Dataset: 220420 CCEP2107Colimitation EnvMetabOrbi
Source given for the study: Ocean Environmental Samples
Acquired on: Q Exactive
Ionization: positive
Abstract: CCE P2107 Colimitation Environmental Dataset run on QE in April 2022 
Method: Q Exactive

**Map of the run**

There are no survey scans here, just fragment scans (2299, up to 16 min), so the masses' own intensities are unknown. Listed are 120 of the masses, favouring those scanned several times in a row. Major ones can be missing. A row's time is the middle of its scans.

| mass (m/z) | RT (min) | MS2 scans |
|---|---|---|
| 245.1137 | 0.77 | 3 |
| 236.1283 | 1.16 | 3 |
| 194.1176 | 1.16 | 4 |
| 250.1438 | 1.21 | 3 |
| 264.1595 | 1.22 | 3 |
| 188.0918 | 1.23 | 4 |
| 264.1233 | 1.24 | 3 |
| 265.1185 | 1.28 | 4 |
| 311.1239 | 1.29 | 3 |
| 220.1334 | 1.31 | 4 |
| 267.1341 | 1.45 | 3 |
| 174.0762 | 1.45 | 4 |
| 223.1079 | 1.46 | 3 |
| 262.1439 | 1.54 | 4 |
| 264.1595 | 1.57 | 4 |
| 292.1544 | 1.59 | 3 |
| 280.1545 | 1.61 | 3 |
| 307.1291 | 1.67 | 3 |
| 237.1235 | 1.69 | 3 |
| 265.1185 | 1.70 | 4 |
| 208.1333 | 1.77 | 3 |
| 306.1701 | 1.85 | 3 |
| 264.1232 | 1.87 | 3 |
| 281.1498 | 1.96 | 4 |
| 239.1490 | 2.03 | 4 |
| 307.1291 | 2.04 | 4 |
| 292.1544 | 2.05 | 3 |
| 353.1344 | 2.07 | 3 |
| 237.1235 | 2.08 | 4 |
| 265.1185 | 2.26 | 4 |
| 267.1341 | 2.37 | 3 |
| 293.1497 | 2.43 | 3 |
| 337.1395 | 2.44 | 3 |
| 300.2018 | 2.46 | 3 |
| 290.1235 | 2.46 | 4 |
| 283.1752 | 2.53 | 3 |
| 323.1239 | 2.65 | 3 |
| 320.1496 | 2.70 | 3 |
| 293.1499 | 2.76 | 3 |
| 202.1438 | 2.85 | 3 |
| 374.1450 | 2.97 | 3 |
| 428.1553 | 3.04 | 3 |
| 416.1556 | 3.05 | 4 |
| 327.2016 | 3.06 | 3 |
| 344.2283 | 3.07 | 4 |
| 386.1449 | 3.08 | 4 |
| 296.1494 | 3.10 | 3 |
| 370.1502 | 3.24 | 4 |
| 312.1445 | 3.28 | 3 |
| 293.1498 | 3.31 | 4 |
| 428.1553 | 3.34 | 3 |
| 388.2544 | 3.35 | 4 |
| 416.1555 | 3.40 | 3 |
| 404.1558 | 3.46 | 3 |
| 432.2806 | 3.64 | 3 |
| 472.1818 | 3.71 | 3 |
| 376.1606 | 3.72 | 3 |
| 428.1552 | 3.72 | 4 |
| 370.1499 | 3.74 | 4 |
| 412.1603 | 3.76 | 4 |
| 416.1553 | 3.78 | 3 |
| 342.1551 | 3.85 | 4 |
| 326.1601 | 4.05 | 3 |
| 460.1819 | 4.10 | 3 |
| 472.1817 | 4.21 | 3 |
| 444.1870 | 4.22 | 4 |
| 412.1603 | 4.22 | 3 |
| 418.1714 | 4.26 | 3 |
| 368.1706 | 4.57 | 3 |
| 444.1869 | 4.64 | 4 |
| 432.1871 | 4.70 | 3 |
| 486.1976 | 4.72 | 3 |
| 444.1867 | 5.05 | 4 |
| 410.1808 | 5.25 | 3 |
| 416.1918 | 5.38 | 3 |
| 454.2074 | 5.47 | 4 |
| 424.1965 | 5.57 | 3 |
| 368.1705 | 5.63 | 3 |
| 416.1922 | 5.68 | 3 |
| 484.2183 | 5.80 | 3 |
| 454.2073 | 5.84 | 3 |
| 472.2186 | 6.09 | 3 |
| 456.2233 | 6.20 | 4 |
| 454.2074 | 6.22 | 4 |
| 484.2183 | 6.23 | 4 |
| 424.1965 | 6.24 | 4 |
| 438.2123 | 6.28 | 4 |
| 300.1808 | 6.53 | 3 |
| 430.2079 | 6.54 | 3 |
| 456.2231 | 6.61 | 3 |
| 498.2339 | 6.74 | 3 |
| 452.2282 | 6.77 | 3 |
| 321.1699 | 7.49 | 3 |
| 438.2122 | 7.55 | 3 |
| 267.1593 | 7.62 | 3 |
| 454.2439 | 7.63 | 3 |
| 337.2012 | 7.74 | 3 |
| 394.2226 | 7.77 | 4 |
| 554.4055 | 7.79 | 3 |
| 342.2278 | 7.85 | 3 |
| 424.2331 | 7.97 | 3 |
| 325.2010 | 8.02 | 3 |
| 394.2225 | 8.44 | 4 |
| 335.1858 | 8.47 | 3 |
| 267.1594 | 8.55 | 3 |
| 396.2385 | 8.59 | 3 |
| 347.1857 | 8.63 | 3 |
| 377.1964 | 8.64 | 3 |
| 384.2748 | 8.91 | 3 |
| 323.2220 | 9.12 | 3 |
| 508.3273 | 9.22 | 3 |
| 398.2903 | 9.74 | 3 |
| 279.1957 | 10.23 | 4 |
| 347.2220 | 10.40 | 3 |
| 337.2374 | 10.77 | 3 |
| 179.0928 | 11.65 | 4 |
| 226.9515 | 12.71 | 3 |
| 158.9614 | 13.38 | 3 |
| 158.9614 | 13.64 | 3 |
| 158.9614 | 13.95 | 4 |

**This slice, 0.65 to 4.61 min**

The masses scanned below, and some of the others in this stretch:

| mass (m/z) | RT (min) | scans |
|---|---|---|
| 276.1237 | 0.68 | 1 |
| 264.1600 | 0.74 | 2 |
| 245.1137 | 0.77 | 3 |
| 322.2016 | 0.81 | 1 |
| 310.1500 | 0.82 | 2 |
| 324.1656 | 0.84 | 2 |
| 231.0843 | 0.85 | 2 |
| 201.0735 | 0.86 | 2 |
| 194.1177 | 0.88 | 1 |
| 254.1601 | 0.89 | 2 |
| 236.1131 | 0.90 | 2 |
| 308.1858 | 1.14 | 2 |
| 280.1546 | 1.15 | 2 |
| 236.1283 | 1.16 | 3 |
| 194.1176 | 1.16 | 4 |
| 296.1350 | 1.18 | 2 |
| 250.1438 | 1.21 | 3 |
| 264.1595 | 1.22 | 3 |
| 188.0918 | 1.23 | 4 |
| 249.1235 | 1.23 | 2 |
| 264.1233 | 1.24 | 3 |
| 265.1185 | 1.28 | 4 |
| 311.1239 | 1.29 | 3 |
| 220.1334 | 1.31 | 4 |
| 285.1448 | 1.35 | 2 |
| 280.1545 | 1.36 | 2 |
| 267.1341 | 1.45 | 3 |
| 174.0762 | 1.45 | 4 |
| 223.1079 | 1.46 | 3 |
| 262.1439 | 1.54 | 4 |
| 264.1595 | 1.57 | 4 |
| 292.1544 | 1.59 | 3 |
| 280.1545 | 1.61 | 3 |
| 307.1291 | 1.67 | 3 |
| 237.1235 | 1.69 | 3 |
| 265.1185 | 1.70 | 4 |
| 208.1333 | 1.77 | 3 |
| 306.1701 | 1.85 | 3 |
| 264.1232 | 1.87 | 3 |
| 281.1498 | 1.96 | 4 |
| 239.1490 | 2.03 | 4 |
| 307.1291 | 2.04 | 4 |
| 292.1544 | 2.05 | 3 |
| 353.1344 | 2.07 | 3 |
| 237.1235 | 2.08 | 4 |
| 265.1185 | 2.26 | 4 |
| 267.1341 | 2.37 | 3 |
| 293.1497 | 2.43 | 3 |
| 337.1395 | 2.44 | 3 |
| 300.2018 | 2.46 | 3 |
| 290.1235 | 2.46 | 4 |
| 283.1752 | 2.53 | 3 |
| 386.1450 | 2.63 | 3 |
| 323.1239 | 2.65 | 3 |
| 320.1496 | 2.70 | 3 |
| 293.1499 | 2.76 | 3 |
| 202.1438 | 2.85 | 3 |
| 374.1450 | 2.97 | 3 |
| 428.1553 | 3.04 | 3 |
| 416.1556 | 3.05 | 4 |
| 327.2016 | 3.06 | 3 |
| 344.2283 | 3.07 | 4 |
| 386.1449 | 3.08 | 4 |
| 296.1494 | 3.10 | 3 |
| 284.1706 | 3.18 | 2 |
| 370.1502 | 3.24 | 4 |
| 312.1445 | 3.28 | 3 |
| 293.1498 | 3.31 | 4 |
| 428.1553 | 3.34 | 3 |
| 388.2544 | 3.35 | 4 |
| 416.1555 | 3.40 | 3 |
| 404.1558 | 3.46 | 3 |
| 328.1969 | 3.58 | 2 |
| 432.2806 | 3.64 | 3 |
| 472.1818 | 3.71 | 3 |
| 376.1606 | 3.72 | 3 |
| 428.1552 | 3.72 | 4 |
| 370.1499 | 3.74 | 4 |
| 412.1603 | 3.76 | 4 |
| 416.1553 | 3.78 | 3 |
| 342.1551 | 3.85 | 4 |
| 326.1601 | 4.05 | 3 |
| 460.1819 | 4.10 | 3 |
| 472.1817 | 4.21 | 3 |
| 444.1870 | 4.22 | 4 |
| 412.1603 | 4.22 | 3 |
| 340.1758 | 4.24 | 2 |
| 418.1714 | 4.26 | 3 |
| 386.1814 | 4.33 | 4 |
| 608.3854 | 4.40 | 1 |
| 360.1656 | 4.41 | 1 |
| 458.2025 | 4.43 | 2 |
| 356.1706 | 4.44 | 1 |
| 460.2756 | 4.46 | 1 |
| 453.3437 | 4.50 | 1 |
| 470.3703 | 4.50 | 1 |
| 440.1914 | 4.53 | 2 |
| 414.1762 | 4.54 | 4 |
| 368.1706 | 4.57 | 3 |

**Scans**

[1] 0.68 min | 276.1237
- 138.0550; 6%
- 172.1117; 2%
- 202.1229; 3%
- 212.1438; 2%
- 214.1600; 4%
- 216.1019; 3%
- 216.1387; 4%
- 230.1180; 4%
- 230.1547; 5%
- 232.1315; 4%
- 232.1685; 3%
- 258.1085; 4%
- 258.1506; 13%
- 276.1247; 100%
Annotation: Ion formula probably C15H18NO4+. Possibly formed in the source.

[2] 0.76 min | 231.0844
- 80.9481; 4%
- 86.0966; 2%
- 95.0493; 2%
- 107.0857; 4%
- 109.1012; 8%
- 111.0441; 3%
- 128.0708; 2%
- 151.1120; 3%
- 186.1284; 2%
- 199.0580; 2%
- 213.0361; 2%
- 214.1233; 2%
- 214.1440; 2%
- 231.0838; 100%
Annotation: Neutral losses: CH4O to 199.0580. Fragments with one fitting formula: 128.0708 C6H10NO2+, 107.0857 C8H11+, 95.0493 C6H7O+.

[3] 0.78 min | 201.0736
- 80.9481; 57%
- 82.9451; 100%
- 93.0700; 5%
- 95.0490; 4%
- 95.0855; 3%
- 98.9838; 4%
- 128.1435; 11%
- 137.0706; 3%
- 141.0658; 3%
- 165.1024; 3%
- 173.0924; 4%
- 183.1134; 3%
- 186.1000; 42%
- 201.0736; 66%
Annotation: Ion formula probably C7H14NaO5+. This scan alone may not settle the call. Much of the strong signal is not assigned to this ion.

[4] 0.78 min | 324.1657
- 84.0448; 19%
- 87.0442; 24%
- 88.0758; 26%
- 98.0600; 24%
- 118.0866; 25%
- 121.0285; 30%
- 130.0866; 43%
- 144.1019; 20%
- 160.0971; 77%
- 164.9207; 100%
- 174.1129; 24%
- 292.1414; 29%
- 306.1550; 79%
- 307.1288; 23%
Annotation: Ion C13H26NO8+, likely [M+H]+ of C13H25NO8; structure open.
Peaks: 306.1550 C13H24NO7+ loss of H2O | 174.1129 C8H16NO3+ | 160.0971 C7H14NO3+ | 144.1019 C7H14NO2+ | 130.0866 C6H12NO2+ | 121.0285 C7H5O2+ | 118.0866 C5H12NO2+ | 98.0600 C5H8NO+ | 88.0758 C4H10NO+ | 87.0442 C4H7O2+ | 84.0448 C4H6NO+

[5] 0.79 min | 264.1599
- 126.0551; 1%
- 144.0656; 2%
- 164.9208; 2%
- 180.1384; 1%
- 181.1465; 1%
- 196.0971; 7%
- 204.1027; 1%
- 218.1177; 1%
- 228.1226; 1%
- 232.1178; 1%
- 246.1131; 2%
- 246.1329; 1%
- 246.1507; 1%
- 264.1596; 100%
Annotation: Ion formula probably C15H22NO3+.
Peaks: 264.1596 C15H22NO3+ (precursor) | 218.1177 C13H16NO2+ loss of C2H6O | 204.1027 C12H14NO2+ loss of C3H8O | 196.0971 C10H14NO3+ loss of C5H8 | 180.1384 C11H18NO+ loss of C4H4O2 | 144.0656 C6H10NO3+ | 126.0551 C6H8NO2+

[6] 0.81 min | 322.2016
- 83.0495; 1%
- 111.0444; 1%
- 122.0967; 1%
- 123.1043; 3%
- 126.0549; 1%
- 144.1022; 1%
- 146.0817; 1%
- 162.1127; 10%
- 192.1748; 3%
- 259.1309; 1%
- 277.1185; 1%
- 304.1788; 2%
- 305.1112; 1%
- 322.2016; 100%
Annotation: Ion C18H28NO4+, likely [M+H]+ of C18H27NO4; structure open. This scan alone may not settle the call.
Peaks: 322.2016 C18H28NO4+ (precursor) | 192.1748 C13H22N+ | 162.1127 C7H16NO3+ | 146.0817 C6H12NO3+ | 144.1022 C7H14NO2+ | 126.0549 C6H8NO2+ | 122.0967 C8H12N+ | 111.0444 C6H7O2+ | 83.0495 C5H7O+

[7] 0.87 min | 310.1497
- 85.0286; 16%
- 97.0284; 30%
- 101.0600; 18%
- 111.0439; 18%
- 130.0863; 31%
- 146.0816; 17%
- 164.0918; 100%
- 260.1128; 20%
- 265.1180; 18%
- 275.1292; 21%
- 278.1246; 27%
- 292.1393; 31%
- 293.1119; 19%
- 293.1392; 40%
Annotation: Ion formula probably C12H24NO8+.
Peaks: 292.1393 C12H22NO7+ loss of H2O | 278.1246 C11H20NO7+ loss of CH4O | 260.1128 C11H18NO6+ | 164.0918 C6H14NO4+ | 146.0816 C6H12NO3+ | 130.0863 C6H12NO2+ | 111.0439 C6H7O2+ | 101.0600 C5H9O2+ | 97.0284 C5H5O2+ | 85.0286 C4H5O2+

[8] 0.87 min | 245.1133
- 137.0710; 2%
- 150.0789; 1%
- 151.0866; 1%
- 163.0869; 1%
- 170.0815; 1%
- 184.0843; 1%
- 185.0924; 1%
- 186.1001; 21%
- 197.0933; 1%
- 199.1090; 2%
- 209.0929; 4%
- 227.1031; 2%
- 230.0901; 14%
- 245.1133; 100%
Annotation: [M+H]+ of C10H16N2O5, probably Palythine, COC1=C(NCC(=O)O)CC(O)(CO)CC1=N. Likely class: Carboxylic acids and derivatives.
Peaks: 245.1133 C10H17N2O5+ (precursor) | 230.0901 C9H14N2O5+• | 227.1031 C10H15N2O4+ loss of H2O | 209.0929 C10H13N2O3+ loss of 2 H2O | 197.0933 C9H13N2O3+ loss of CH4O2 | 151.0866 C8H11N2O+ loss of C2H6O4 | 137.0710 C7H9N2O+
Possible structures for C10H16N2O5 [M+H]+ (probability): Palythine, COC1=C(NCC(=O)O)CC(O)(CO)CC1=N (79%) | something else (21%)

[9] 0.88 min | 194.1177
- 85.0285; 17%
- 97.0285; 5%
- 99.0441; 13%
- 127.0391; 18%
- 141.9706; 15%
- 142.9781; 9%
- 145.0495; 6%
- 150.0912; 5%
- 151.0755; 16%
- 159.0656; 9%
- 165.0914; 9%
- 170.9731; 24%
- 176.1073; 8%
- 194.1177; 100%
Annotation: Neutral losses: H2O to 176.1073. Fragments with one fitting formula: 165.0914 C10H13O2+, 151.0755 C9H11O2+, 150.0912 C9H12NO+, 99.0441 C5H7O2+, 97.0285 C5H5O2+, 85.0285 C4H5O2+.

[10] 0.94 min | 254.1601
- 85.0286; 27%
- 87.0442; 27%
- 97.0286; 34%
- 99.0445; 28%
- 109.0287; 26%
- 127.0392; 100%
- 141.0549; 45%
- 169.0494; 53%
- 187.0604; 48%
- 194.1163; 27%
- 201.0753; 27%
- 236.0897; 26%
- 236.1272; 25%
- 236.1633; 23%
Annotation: Ion formula probably C10H24NO6+. The call may need more than this one scan.
Peaks: 141.0549 C7H9O3+ | 127.0392 C6H7O3+ | 109.0287 C6H5O2+ | 99.0445 C5H7O2+ | 97.0286 C5H5O2+ | 87.0442 C4H7O2+ | 85.0286 C4H5O2+
Possible structures for C10H20O6 [M+NH4]+ (probability): O=CCOCCOCCOCCOCCO (16%) | OCCOCCOCCOCC1OCCO1 (in silico) (6%) | something else (78%)

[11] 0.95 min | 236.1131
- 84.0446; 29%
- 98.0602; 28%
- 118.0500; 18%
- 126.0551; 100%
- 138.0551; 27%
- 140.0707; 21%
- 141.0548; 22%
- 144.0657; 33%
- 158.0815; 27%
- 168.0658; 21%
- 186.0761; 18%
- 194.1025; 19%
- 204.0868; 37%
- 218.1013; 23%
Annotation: Likely Methyl 2-acetamido-2-deoxy-glucopyranoside, COC1OC(CO)C(O)C(O)C1NC(C)=O or a close isomer (C9H17NO6, [M+H]+). Likely class: Organooxygen compounds.
Peaks: 204.0868 C8H14NO5+ loss of CH4O | 194.1025 C7H16NO5+ loss of C2H2O | 186.0761 C8H12NO4+ | 168.0658 C8H10NO3+ | 158.0815 C7H12NO3+ loss of C2H6O3 | 144.0657 C6H10NO3+ loss of C3H8O3 | 141.0548 C7H9O3+ | 140.0707 C7H10NO2+ | 138.0551 C7H8NO2+ | 126.0551 C6H8NO2+ | 118.0500 C4H8NO3+ | 98.0602 C5H8NO+ | 84.0446 C4H6NO+

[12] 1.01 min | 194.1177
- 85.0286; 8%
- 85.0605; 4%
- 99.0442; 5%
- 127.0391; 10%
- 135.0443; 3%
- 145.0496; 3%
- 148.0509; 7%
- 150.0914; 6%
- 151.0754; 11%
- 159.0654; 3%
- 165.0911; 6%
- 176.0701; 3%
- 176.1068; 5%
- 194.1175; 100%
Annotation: Neutral losses: H2O to 176.1068, C3H9N to 135.0443. Fragments with one fitting formula: 165.0911 C10H13O2+, 150.0914 C9H12NO+, 99.0442 C5H7O2+, 85.0286 C4H5O2+.

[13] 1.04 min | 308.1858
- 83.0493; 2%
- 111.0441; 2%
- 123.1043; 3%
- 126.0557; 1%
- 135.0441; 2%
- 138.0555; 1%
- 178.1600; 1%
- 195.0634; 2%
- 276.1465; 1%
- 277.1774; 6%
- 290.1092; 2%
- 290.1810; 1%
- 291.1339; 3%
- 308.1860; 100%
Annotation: Ion formula probably C17H26NO4+. This scan alone may not settle the call.
Peaks: 308.1860 C17H26NO4+ (precursor) | 178.1600 C12H20N+ | 138.0555 C7H8NO2+ | 135.0441 C8H7O2+ | 126.0557 C6H8NO2+ | 111.0441 C6H7O2+ | 83.0493 C5H7O+

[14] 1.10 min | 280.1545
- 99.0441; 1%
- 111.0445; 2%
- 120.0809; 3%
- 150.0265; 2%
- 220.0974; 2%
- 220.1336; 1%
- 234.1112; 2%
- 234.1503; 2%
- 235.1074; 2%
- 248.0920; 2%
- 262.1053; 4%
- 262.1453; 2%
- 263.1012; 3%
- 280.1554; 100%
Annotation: Ion formula probably C15H22NO4+.
Peaks: 280.1554 C15H22NO4+ (precursor) | 220.1336 C13H18NO2+ loss of C2H4O2 | 220.0974 C12H14NO3+ loss of C3H8O | 120.0809 C8H10N+ | 111.0445 C6H7O2+ | 99.0441 C5H7O2+

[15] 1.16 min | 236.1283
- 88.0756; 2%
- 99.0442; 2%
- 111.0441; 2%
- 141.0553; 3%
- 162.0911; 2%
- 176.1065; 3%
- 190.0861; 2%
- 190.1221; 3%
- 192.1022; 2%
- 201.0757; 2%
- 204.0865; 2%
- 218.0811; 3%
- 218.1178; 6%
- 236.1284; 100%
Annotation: Ion C13H18NO3+, likely [M+H]+ of C13H17NO3; structure open.
Peaks: 236.1284 C13H18NO3+ (precursor) | 218.1178 C13H16NO2+ loss of H2O | 192.1022 C11H14NO2+ loss of C2H4O | 190.1221 C12H16NO+ loss of CH2O2 | 190.0861 C11H12NO2+ loss of C2H6O | 176.1065 C11H14NO+ loss of C2H4O2 | 162.0911 C10H12NO+ loss of C3H6O2 | 141.0553 C7H9O3+ loss of C6H9N | 111.0441 C6H7O2+ | 99.0442 C5H7O2+ | 88.0756 C4H10NO+

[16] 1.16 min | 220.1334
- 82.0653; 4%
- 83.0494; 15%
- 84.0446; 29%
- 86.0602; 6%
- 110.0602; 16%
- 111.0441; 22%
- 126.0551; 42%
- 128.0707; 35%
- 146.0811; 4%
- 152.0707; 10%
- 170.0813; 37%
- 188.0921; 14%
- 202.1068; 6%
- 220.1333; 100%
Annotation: Ion C13H18NO2+, likely [M+H]+ of C13H17NO2; structure open.
Peaks: 220.1333 C13H18NO2+ (precursor) | 152.0707 C8H10NO2+ loss of C5H8 | 128.0707 C6H10NO2+ loss of C7H8 | 126.0551 C6H8NO2+ loss of C7H10 | 111.0441 C6H7O2+ | 110.0602 C6H8NO+ | 86.0602 C4H8NO+ | 84.0446 C4H6NO+ | 83.0494 C5H7O+ | 82.0653 C5H8N+

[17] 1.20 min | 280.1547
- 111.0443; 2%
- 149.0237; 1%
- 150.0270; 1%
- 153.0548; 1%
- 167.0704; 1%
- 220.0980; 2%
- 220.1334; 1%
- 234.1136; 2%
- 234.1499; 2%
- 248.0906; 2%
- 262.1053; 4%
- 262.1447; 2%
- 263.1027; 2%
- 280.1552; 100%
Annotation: Ion formula probably C15H22NO4+.
Peaks: 280.1552 C15H22NO4+ (precursor) | 262.1447 C15H20NO3+ loss of H2O | 234.1499 C14H20NO2+ loss of CH2O2 | 234.1136 C13H16NO3+ loss of C2H6O | 220.1334 C13H18NO2+ loss of C2H4O2 | 220.0980 C12H14NO3+ loss of C3H8O | 167.0704 C9H11O3+ | 153.0548 C8H9O3+ | 149.0237 C8H5O3+ | 111.0443 C6H7O2+

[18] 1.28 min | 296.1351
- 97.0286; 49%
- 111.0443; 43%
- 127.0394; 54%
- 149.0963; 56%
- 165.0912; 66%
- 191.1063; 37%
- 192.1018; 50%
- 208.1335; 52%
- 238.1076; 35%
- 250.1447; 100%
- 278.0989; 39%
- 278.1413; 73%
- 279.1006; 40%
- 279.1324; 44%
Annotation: Ion formula probably C11H22NO8+. This scan alone may not settle the call.
Peaks: 165.0912 C10H13O2+ | 149.0963 C10H13O+ | 127.0394 C6H7O3+ | 111.0443 C6H7O2+ | 97.0286 C5H5O2+

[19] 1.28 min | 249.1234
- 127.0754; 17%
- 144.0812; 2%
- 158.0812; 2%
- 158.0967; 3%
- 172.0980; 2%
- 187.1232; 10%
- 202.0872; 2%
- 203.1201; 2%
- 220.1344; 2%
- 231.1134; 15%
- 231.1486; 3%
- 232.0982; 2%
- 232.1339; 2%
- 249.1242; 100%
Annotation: Ion C13H17N2O3+, likely [M+H]+ of C13H16N2O3; structure open.
Peaks: 249.1242 C13H17N2O3+ (precursor) | 231.1134 C13H15N2O2+ loss of H2O | 202.0872 C12H12NO2+ loss of CH5NO | 187.1232 C12H15N2+ loss of CH2O3 | 172.0980 C8H14NO3+ loss of C5H3N | 158.0967 C11H12N+ loss of C2H5NO3 | 158.0812 C7H12NO3+ loss of C6H5N | 144.0812 C10H10N+ | 127.0754 C7H11O2+

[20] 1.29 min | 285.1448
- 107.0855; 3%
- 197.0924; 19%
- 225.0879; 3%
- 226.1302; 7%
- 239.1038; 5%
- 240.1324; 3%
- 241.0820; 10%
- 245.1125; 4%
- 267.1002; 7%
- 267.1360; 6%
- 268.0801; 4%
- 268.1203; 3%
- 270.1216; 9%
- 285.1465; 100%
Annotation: Ion C13H21N2O5+, likely [M+H]+ of C13H20N2O5; structure open.
Peaks: 285.1465 C13H21N2O5+ (precursor) | 270.1216 C12H18N2O5+• | 241.0820 C10H13N2O5+ loss of C3H8 | 239.1038 C11H15N2O4+ loss of C2H6O | 225.0879 C10H13N2O4+ loss of C3H8O | 197.0924 C9H13N2O3+ loss of C4H8O2 | 107.0855 C8H11+

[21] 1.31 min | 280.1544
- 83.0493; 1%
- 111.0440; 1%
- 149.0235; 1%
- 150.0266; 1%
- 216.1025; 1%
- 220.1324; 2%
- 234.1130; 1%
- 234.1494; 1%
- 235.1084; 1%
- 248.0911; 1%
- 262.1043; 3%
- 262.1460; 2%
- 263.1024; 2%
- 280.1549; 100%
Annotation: Ion formula probably C15H22NO4+.
Peaks: 280.1549 C15H22NO4+ (precursor) | 234.1494 C14H20NO2+ loss of CH2O2 | 234.1130 C13H16NO3+ loss of C2H6O | 216.1025 C13H14NO2+ | 149.0235 C8H5O3+ | 111.0440 C6H7O2+ | 83.0493 C5H7O+

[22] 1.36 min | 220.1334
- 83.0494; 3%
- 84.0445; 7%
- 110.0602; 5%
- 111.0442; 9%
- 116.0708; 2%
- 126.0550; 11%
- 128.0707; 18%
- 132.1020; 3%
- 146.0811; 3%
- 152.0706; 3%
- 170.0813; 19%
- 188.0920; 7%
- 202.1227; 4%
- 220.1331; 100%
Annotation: Ion C13H18NO2+, likely [M+H]+ of C13H17NO2; structure open.
Peaks: 220.1331 C13H18NO2+ (precursor) | 202.1227 C13H16NO+ loss of H2O | 152.0706 C8H10NO2+ loss of C5H8 | 132.1020 C6H14NO2+ loss of C7H4 | 128.0707 C6H10NO2+ loss of C7H8 | 126.0550 C6H8NO2+ loss of C7H10 | 116.0708 C5H10NO2+ | 111.0442 C6H7O2+ | 110.0602 C6H8NO+ | 84.0445 C4H6NO+ | 83.0494 C5H7O+

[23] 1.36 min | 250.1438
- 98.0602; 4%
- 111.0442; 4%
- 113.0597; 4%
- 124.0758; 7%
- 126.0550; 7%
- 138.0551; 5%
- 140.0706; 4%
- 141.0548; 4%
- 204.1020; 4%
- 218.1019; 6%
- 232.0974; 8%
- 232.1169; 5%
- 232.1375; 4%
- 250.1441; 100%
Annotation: Composition C14H20NO3+; not identified further.
Peaks: 250.1441 C14H20NO3+ (precursor) | 204.1020 C12H14NO2+ loss of C2H6O | 141.0548 C7H9O3+ | 140.0706 C7H10NO2+ | 138.0551 C7H8NO2+ | 126.0550 C6H8NO2+ | 124.0758 C7H10NO+ | 113.0597 C6H9O2+ | 111.0442 C6H7O2+ | 98.0602 C5H8NO+

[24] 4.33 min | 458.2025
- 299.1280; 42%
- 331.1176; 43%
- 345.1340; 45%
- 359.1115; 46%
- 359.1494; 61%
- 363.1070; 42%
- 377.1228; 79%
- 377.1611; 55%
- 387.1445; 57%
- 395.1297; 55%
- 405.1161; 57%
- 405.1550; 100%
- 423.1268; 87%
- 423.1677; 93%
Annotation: Ion C21H32NO10+, likely [M+NH4]+ of C21H28O10; structure open.
Peaks: 405.1550 C21H25O8+ loss of 2 H2O + NH3 | 387.1445 C21H23O7+ | 377.1228 C19H21O8+ | 363.1070 C18H19O8+ | 359.1494 C20H23O6+ | 345.1340 C19H21O6+ | 331.1176 C18H19O6+ | 299.1280 C18H19O4+

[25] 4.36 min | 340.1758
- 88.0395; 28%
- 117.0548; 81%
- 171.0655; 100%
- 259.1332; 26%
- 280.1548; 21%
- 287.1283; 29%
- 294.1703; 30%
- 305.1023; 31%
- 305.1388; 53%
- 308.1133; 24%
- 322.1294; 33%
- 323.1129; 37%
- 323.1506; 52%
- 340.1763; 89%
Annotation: Composition C17H26NO6+; not identified further.
Peaks: 340.1763 C17H26NO6+ (precursor) | 305.1388 C17H21O5+ loss of H2O + NH3 | 294.1703 C16H24NO4+ loss of CH2O2 | 287.1283 C17H19O4+ loss of 2 H2O + NH3 | 280.1548 C15H22NO4+ loss of C2H4O2 | 259.1332 C16H19O3+ | 171.0655 C8H11O4+ | 117.0548 C5H9O3+

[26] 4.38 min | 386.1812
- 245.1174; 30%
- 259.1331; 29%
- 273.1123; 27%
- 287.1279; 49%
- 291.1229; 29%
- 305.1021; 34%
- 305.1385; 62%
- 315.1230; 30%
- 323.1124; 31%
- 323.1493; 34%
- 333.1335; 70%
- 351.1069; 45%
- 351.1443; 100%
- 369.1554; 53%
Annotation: Ion C18H28NO8+, likely [M+NH4]+ of C18H24O8; structure open.
Peaks: 369.1554 C18H25O8+ loss of NH3 | 351.1443 C18H23O7+ loss of H2O + NH3 | 333.1335 C18H21O6+ loss of 2 H2O + NH3 | 323.1493 C17H23O6+ loss of CH5NO2 | 323.1124 C16H19O7+ | 315.1230 C18H19O5+ | 305.1385 C17H21O5+ | 305.1021 C16H17O6+ | 291.1229 C16H19O5+ | 287.1279 C17H19O4+ | 273.1123 C16H17O4+ | 259.1331 C16H19O3+ | 245.1174 C15H17O3+

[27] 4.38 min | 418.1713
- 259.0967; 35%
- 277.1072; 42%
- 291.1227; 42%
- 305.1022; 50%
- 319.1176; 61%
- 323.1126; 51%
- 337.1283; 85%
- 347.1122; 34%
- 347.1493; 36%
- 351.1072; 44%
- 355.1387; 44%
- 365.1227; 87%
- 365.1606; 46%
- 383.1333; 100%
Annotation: Ion C18H28NO10+, likely [M+NH4]+ of C18H24O10; structure open.
Peaks: 383.1333 C18H23O9+ loss of H2O + NH3 | 365.1227 C18H21O8+ loss of 2 H2O + NH3 | 355.1387 C17H23O8+ loss of CH5NO2 | 351.1072 C17H19O8+ | 347.1122 C18H19O7+ | 337.1283 C17H21O7+ | 323.1126 C16H19O7+ | 319.1176 C17H19O6+ | 305.1022 C16H17O6+ | 291.1227 C16H19O5+ | 277.1072 C15H17O5+ | 259.0967 C15H15O4+

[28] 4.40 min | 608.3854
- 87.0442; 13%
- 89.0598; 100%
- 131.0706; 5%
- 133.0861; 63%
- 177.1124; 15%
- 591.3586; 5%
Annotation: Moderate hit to HO-PEG13-OH, OCCOCCOCCOCCOCCOCCOCCOCCOCCOCCOCCOCCOCCO; C26H54O14 as [M+NH4]+. The formula is firmer than the structure.
Peaks: 177.1124 C8H17O4+ | 89.0598 C4H9O2+ | 87.0442 C4H7O2+

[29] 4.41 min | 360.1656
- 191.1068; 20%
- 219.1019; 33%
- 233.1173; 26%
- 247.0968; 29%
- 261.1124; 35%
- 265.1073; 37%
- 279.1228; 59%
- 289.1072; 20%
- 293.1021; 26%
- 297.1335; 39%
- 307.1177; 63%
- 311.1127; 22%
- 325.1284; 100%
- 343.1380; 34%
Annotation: Ion C16H26NO8+, likely [M+NH4]+ of C16H22O8; structure open.
Peaks: 325.1284 C16H21O7+ loss of H2O + NH3 | 311.1127 C15H19O7+ | 307.1177 C16H19O6+ loss of 2 H2O + NH3 | 297.1335 C15H21O6+ loss of CH5NO2 | 293.1021 C15H17O6+ | 289.1072 C16H17O5+ | 279.1228 C15H19O5+ | 265.1073 C14H17O5+ | 261.1124 C15H17O4+ | 247.0968 C14H15O4+ | 233.1173 C14H17O3+ | 219.1019 C13H15O3+ | 191.1068 C12H15O2+

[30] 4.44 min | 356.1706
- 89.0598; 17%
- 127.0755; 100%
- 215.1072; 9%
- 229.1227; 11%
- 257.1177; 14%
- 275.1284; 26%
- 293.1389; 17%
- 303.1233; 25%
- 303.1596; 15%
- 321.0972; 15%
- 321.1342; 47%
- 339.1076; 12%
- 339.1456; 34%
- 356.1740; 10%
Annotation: Ion C17H26NO7+, likely [M+NH4]+ of C17H22O7; structure open.
Peaks: 356.1740 C17H26NO7+ (precursor) | 321.1342 C17H21O6+ loss of H2O + NH3 | 303.1233 C17H19O5+ loss of 2 H2O + NH3 | 293.1389 C16H21O5+ loss of CH5NO2 | 275.1284 C16H19O4+ | 257.1177 C16H17O3+ | 229.1227 C15H17O2+ | 215.1072 C14H15O2+ | 127.0755 C7H11O2+ | 89.0598 C4H9O2+

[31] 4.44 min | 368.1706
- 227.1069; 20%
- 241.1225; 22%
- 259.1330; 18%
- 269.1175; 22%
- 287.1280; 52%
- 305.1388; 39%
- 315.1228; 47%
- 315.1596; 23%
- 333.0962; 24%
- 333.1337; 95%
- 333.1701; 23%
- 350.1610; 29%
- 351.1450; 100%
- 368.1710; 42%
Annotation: Composition C18H26NO7+; not identified further.
Peaks: 368.1710 C18H26NO7+ (precursor) | 351.1450 C18H23O7+ loss of NH3 | 350.1610 C18H24NO6+ loss of H2O | 333.1337 C18H21O6+ loss of H2O + NH3 | 315.1228 C18H19O5+ loss of 2 H2O + NH3 | 305.1388 C17H21O5+ loss of CH5NO2 | 287.1280 C17H19O4+ | 269.1175 C17H17O3+ | 259.1330 C16H19O3+ | 241.1225 C16H17O2+ | 227.1069 C15H15O2+

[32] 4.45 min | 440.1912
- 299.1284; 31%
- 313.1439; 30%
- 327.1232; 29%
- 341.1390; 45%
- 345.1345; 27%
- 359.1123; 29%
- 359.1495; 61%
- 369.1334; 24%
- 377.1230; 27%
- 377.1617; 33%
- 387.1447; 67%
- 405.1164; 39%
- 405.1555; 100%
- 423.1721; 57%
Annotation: Ion C21H30NO9+, likely [M+NH4]+ of C21H26O9; structure open.
Peaks: 405.1555 C21H25O8+ loss of H2O + NH3 | 387.1447 C21H23O7+ loss of 2 H2O + NH3 | 377.1230 C19H21O8+ | 369.1334 C21H21O6+ | 359.1495 C20H23O6+ | 359.1123 C19H19O7+ | 345.1345 C19H21O6+ | 341.1390 C20H21O5+ | 327.1232 C19H19O5+ | 313.1439 C19H21O4+ | 299.1284 C18H19O4+

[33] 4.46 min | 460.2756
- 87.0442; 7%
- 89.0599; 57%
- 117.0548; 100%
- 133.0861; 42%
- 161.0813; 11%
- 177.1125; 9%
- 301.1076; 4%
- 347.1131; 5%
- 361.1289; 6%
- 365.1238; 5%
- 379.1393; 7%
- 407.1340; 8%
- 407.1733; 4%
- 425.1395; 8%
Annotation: Ion C19H42NO11+, likely [M+NH4]+ of C19H38O11; structure open. Likely class: Carboxylic acids and derivatives.
Peaks: 177.1125 C8H17O4+ | 161.0813 C7H13O4+ | 117.0548 C5H9O3+ | 89.0599 C4H9O2+ | 87.0442 C4H7O2+
Possible structures for C19H38O11 [M+NH4]+ (probability): COC(=O)COCCOCCOCCOCCOCCOCCOCCOCCO (23%) | O=C(O)CCOCCOCCOCCOCCOCCOCCOCCOCCO (7%) | something else (70%)

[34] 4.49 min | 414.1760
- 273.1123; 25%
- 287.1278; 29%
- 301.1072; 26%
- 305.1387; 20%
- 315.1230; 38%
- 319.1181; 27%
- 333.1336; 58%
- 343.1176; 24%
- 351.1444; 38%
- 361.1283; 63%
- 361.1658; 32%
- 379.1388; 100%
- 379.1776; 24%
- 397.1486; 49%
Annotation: Ion C19H28NO9+, likely [M+NH4]+ of C19H24O9; structure open.
Peaks: 379.1388 C19H23O8+ loss of H2O + NH3 | 361.1283 C19H21O7+ loss of 2 H2O + NH3 | 351.1444 C18H23O7+ loss of CH5NO2 | 343.1176 C19H19O6+ | 333.1336 C18H21O6+ | 319.1181 C17H19O6+ | 315.1230 C18H19O5+ | 305.1387 C17H21O5+ | 301.1072 C17H17O5+ | 287.1278 C17H19O4+ | 273.1123 C16H17O4+

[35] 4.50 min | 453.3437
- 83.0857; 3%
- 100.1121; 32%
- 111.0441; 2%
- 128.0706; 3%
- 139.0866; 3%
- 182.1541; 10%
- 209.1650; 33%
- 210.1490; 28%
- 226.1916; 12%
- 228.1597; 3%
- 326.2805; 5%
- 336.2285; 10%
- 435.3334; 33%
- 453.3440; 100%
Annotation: Composition C24H45N4O4+; not identified further. Likely class: Lactams.
Peaks: 453.3440 C24H45N4O4+ (precursor) | 435.3334 C24H43N4O3+ loss of H2O | 336.2285 C18H30N3O3+ | 326.2805 C18H36N3O2+ | 228.1597 C12H22NO3+ | 226.1916 C12H24N3O+ | 210.1490 C12H20NO2+ | 209.1650 C12H21N2O+ | 182.1541 C11H20NO+ | 139.0866 C7H11N2O+ | 128.0706 C6H10NO2+ | 111.0441 C6H7O2+ | 100.1121 C6H14N+ | 83.0857 C6H11+

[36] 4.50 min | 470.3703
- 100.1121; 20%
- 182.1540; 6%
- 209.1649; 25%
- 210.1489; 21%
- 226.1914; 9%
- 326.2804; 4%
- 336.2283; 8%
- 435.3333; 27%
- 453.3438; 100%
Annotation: [M+NH4]+ of C24H44N4O4; best candidate, uncertain: O=C1CCCCC(=O)NCCCCCCNC(=O)CCCCC(=O)NCCCCCCN1. Likely class: Lactams.
Peaks: 453.3438 C24H45N4O4+ loss of NH3 | 435.3333 C24H43N4O3+ loss of H2O + NH3 | 226.1914 C12H24N3O+ | 210.1489 C12H20NO2+ | 209.1649 C12H21N2O+ | 182.1540 C11H20NO+ | 100.1121 C6H14N+
Possible structures for C24H44N4O4 [M+NH4]+ (probability): O=C1CCCCC(=O)NCCCCCCNC(=O)CCCCC(=O)NCCCCCCN1 (68%) | something else (32%)

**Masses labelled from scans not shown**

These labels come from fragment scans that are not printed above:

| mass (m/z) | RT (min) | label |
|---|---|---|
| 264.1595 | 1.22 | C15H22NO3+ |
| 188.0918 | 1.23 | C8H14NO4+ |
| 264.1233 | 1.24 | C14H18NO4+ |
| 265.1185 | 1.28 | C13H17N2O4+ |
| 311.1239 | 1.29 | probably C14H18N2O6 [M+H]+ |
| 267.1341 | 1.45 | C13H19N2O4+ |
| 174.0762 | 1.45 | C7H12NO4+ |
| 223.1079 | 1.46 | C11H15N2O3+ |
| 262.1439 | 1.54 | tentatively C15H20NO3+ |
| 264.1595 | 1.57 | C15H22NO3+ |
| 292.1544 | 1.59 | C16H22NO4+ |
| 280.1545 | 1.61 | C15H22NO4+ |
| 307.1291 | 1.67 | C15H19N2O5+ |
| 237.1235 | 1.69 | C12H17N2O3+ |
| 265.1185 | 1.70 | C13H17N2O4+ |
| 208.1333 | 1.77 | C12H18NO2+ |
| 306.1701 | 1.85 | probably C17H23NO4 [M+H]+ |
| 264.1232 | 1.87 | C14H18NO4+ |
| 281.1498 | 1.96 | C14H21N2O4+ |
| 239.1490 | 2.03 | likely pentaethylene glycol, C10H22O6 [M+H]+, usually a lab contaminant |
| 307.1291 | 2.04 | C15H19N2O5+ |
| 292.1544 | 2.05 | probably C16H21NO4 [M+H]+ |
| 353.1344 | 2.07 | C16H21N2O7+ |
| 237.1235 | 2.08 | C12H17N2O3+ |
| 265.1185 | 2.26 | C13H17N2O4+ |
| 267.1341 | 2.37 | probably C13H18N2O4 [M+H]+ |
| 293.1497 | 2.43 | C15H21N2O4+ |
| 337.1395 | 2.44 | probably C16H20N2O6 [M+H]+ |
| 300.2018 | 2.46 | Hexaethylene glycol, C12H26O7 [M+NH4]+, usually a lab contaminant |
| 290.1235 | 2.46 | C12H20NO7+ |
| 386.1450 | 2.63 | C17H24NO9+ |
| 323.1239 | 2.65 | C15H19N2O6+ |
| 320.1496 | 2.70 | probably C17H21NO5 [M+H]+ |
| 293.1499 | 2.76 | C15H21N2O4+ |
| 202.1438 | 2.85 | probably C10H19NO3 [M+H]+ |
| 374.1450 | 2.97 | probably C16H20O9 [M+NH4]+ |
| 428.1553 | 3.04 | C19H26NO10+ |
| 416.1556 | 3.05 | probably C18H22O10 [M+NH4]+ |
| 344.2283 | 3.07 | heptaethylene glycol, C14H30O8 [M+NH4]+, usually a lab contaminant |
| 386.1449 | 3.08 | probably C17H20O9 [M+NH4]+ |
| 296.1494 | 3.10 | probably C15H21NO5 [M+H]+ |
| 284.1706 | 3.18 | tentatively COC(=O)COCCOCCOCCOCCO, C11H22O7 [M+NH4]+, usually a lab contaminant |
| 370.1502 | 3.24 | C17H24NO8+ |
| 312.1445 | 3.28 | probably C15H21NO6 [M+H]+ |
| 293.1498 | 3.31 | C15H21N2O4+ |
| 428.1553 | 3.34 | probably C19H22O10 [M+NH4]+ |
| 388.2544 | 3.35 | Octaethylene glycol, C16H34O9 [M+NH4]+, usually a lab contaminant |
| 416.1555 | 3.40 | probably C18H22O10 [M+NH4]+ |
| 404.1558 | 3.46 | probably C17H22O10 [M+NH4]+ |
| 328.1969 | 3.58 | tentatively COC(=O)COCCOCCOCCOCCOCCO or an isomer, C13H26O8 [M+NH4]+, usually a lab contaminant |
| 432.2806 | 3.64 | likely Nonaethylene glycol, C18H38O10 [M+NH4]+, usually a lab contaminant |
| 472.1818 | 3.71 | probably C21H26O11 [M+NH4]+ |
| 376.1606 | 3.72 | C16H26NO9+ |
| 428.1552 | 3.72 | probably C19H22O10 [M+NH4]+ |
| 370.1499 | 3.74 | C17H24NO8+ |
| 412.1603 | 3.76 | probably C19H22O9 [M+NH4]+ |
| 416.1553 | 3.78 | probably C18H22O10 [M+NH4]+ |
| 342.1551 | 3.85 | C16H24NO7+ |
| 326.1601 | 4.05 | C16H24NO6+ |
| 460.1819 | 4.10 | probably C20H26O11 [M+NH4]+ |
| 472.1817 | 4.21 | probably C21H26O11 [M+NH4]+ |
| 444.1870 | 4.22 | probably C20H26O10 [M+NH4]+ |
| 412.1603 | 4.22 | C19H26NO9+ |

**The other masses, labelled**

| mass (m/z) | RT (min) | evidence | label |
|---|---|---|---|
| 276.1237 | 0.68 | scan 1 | tentatively C15H18NO4+ |
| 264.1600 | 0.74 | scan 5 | tentatively C15H22NO3+ |
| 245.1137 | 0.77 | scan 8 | likely Palythine, C10H16N2O5 [M+H]+ |
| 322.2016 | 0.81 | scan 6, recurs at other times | probably C18H27NO4 [M+H]+ (perhaps background, or a peak's tail) |
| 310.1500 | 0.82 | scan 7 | tentatively C12H24NO8+ |
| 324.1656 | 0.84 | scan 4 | probably C13H25NO8 [M+H]+ |
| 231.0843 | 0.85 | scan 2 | unknown |
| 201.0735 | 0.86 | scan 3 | tentatively C7H14NaO5+ (the spectrum may be mixed) |
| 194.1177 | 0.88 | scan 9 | unknown |
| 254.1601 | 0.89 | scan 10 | tentatively C10H24NO6+ |
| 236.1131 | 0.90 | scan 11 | likely Methyl 2-acetamido-2-deoxy-glucopyranoside or an isomer, C9H17NO6 [M+H]+ |
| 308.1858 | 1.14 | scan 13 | tentatively C17H26NO4+ |
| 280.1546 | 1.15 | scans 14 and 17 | tentatively C15H22NO4+ |
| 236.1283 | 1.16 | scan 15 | probably C13H17NO3 [M+H]+ |
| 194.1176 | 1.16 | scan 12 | unknown |
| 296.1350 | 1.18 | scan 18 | tentatively C11H22NO8+ |
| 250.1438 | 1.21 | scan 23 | C14H20NO3+ |
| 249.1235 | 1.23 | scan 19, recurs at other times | probably C13H16N2O3 [M+H]+ (perhaps background, or a peak's tail) |
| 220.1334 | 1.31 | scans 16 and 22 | probably C13H17NO2 [M+H]+ |
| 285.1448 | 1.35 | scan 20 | probably C13H20N2O5 [M+H]+ |
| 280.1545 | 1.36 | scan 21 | tentatively C15H22NO4+ |
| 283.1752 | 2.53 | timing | probably [M+H]+ of the molecule that gives 300.2018 (Hexaethylene glycol), usually a lab contaminant |
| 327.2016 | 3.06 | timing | probably [M+H]+ of the molecule that gives 344.2283 (heptaethylene glycol), usually a lab contaminant |
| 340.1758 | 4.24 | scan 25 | C17H26NO6+ |
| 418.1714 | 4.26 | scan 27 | probably C18H24O10 [M+NH4]+ |
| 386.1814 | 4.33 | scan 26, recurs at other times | probably C18H24O8 [M+NH4]+ (perhaps background, or a peak's tail) |
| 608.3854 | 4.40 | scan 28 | tentatively HO-PEG13-OH or an isomer, C26H54O14 [M+NH4]+, usually a lab contaminant |
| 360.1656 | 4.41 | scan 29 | probably C16H22O8 [M+NH4]+ |
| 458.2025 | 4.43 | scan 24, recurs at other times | probably C21H28O10 [M+NH4]+ (perhaps background, or a peak's tail) |
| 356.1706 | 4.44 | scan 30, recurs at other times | probably C17H22O7 [M+NH4]+ (perhaps background, or a peak's tail) |
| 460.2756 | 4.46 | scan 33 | probably C19H38O11 [M+NH4]+, in a PEG-type series, so probably a contaminant |
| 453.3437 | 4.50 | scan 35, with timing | probably [M+H]+ of the molecule that gives 470.3703 (tentatively O=C1CCCCC(=O)NCCCCCCNC(=O)CCCCC(=O)NCCCCCCN1), usually a lab contaminant |
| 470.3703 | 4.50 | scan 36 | tentatively O=C1CCCCC(=O)NCCCCCCNC(=O)CCCCC(=O)NCCCCCCN1, C24H44N4O4 [M+NH4]+, usually a lab contaminant |
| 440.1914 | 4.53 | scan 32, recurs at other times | probably C21H26O9 [M+NH4]+ (perhaps background, or a peak's tail) |
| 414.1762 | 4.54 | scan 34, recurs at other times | probably C19H24O9 [M+NH4]+ (perhaps background, or a peak's tail) |
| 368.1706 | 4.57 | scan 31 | C18H26NO7+ |

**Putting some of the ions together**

- At 2.46 min, 2 masses probably come from one molecule, Hexaethylene glycol (C12H26O7), usually a lab contaminant: 300.2018 [M+NH4]+ and 283.1752 [M+H]+.
- At 3.07 min, 2 masses probably come from one molecule, heptaethylene glycol (C14H30O8), usually a lab contaminant: 344.2283 [M+NH4]+ and 327.2016 [M+H]+.
- At 4.50 min, 2 masses probably come from one molecule, tentatively O=C1CCCCC(=O)NCCCCCCNC(=O)CCCCC(=O)NCCCCCCN1 (C24H44N4O4), usually a lab contaminant: 470.3703 [M+NH4]+ and 453.3437 [M+H]+.